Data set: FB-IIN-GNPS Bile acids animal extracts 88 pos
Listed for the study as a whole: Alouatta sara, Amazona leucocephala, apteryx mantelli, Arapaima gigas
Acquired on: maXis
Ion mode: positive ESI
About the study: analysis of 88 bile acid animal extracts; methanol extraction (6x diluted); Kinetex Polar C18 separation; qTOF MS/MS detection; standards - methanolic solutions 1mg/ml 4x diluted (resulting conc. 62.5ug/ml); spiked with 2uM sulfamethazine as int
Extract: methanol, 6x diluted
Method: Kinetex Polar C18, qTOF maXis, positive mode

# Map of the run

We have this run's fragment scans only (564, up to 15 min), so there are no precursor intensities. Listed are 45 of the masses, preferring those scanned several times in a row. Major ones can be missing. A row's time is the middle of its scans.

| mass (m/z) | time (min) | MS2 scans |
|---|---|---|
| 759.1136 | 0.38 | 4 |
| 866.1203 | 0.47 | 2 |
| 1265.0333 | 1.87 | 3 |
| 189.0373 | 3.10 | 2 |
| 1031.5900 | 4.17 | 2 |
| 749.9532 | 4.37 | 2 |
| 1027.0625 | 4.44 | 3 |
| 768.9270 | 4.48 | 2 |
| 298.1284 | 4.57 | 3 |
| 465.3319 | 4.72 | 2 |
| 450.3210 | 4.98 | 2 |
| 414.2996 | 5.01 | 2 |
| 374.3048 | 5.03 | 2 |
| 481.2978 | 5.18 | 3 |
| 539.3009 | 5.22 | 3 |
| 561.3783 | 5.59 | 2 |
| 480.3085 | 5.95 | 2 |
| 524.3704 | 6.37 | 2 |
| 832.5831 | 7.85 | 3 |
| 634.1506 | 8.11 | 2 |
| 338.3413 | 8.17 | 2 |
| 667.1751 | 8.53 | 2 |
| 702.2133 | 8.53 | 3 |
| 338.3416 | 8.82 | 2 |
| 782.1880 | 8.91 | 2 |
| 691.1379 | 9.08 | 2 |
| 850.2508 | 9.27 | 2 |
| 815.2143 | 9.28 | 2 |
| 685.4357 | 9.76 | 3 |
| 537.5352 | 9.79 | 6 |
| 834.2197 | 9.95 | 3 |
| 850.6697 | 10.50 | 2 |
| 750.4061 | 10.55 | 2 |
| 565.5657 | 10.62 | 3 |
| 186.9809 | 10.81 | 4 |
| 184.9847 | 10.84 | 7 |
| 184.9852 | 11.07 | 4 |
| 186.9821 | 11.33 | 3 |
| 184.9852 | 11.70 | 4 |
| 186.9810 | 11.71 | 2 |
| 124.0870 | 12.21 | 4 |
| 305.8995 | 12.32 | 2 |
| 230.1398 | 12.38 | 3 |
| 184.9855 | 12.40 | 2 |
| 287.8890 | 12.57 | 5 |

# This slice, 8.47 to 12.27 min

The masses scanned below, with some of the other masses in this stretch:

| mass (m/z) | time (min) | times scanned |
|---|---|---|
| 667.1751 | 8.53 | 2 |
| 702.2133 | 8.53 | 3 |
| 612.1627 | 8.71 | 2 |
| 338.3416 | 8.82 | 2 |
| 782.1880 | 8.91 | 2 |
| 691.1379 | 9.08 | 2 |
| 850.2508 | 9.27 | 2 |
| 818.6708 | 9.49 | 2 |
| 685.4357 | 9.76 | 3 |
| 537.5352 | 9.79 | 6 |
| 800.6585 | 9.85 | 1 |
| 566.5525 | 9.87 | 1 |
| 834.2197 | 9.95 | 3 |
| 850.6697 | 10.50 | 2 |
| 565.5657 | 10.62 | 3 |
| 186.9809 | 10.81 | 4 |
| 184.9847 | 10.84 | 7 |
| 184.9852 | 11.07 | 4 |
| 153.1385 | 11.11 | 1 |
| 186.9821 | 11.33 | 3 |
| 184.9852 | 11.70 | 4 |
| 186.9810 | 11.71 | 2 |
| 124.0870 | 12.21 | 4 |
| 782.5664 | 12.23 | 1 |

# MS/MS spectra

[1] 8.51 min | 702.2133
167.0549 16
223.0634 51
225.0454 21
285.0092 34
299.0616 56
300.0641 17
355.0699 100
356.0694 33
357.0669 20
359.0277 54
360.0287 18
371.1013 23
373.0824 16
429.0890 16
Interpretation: Reads as siloxane background ion. Estimated probability 0.95.

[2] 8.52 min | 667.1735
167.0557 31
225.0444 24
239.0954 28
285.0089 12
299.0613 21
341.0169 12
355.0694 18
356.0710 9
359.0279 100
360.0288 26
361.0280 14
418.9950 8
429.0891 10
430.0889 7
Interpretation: Reads as siloxane background ion. Estimated probability 0.95.

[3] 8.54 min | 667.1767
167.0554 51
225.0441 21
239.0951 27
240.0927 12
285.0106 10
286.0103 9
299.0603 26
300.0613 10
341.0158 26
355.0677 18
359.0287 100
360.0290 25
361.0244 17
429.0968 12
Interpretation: Reads as siloxane background ion. Estimated probability 0.95.

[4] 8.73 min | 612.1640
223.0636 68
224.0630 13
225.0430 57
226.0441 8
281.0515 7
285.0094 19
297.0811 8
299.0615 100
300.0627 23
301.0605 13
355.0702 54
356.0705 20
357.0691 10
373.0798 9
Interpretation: Reads as siloxane background ion. Estimated probability 0.95.

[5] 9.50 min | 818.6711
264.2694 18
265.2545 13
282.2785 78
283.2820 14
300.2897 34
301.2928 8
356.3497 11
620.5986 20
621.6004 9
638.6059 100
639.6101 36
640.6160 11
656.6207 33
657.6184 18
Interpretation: Ion C46H92NO10+, likely [M+H]+ of C46H91NO10; structure open. Estimated probability 0.99.
Peaks:
- 282.2785 C18H36NO+
- 300.2897 C18H38NO2+
- 620.5986 C40H78NO3+
- 638.6059 C40H80NO4+
- 657.6184 C44H81O3+

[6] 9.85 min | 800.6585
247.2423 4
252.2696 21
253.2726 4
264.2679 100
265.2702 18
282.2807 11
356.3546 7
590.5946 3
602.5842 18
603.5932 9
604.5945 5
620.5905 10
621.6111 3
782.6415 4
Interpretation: Ion C46H90NO9+, likely [M+H]+ of C46H89NO9; structure open. Estimated probability 0.97. Likely class: Fatty Acyls.
Peaks:
- 247.2423 C18H31+
- 264.2679 C18H34N+
- 602.5842 C40H76NO2+

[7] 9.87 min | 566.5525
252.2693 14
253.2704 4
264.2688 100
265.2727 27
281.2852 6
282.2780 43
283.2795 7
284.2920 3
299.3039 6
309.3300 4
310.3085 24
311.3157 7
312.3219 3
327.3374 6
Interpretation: Level 3: Cer 18:1;O2/18:0 | C36H71NO3 | [M+H]+.
Peaks:
- 264.2688 C18H34N+
- 282.2780 C18H36NO+

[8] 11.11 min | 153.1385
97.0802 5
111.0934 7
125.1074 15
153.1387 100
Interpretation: The ion is C9H17N2+. Estimated probability 1.00.
Peaks:
- 125.1074 C7H13N2+ (loss of C2H4)
- 153.1387 C9H17N2+ (precursor)

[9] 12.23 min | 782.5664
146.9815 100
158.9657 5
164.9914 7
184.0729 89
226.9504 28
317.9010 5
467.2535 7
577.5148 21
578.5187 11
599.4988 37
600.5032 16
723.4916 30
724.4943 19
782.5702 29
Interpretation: [M+Na]+ of PC 34:1, C42H82NO8P. Estimated probability 0.92.
Peaks:
- 146.9815 C2H5NaO4P+
- 164.9914 C2H7NaO5P+
- 467.2535 C23H41NaO6P+
- 577.5148 C35H70NaO4+
- 599.4988 C37H68NaO4+
- 723.4916 C39H73NaO8P+ (loss of C3H9N)
- 782.5702 C42H82NNaO8P+ (precursor)

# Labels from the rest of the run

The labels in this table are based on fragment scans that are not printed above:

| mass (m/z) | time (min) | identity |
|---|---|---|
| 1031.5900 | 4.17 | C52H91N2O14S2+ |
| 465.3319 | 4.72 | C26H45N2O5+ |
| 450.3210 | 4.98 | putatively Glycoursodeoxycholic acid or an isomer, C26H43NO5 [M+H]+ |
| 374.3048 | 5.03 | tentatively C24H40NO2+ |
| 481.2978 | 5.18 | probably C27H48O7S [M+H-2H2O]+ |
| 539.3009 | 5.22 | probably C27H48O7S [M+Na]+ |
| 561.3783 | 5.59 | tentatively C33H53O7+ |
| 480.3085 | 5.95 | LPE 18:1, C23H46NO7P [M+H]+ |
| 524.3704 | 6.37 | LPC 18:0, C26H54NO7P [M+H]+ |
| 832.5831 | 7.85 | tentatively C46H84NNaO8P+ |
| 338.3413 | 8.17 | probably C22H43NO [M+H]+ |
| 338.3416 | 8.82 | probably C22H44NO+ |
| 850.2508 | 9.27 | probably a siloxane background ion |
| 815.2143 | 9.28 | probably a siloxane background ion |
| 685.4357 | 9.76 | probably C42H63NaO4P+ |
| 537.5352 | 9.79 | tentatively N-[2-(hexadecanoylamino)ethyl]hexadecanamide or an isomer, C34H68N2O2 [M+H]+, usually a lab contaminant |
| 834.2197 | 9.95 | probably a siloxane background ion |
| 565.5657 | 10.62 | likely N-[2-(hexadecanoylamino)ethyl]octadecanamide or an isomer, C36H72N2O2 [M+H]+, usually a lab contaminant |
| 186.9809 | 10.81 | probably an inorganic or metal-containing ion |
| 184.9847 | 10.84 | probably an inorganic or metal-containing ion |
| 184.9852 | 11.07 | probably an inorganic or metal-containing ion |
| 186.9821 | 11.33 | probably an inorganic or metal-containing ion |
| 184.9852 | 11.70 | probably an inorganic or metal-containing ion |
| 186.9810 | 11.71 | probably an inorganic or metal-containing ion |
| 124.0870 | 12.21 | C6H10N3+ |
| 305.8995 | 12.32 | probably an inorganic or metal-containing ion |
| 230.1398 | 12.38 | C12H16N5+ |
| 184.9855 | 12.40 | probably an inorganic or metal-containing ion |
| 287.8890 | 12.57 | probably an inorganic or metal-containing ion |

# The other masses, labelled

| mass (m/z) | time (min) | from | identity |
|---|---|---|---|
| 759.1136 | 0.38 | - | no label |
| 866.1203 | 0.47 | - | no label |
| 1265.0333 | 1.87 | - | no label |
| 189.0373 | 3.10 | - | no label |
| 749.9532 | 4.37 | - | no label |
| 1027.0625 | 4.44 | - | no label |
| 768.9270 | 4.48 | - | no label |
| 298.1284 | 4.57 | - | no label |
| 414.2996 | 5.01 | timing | probably [M+H-2H2O]+ of the molecule that gives 450.3210 (putatively Glycoursodeoxycholic acid or an isomer) |
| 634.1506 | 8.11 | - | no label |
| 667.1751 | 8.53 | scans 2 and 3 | probably a siloxane background ion |
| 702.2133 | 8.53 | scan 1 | probably a siloxane background ion |
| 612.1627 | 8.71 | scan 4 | probably a siloxane background ion |
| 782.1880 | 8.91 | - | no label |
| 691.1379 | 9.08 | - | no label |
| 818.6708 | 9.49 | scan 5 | probably C46H91NO10 [M+H]+ |
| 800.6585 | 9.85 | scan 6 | probably C46H89NO9 [M+H]+ |
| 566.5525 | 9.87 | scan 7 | Cer 18:1;O2/18:0, C36H71NO3 [M+H]+ |
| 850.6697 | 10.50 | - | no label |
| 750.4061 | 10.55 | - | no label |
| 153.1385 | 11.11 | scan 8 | C9H17N2+ |
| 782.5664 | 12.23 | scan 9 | PC 34:1, C42H82NO8P [M+Na]+ |

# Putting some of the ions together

- At 4.98 min, 2 masses probably come from one molecule, putatively Glycoursodeoxycholic acid or an isomer (C26H43NO5): 450.3210 [M+H]+ and 414.2996 [M+H-2H2O]+.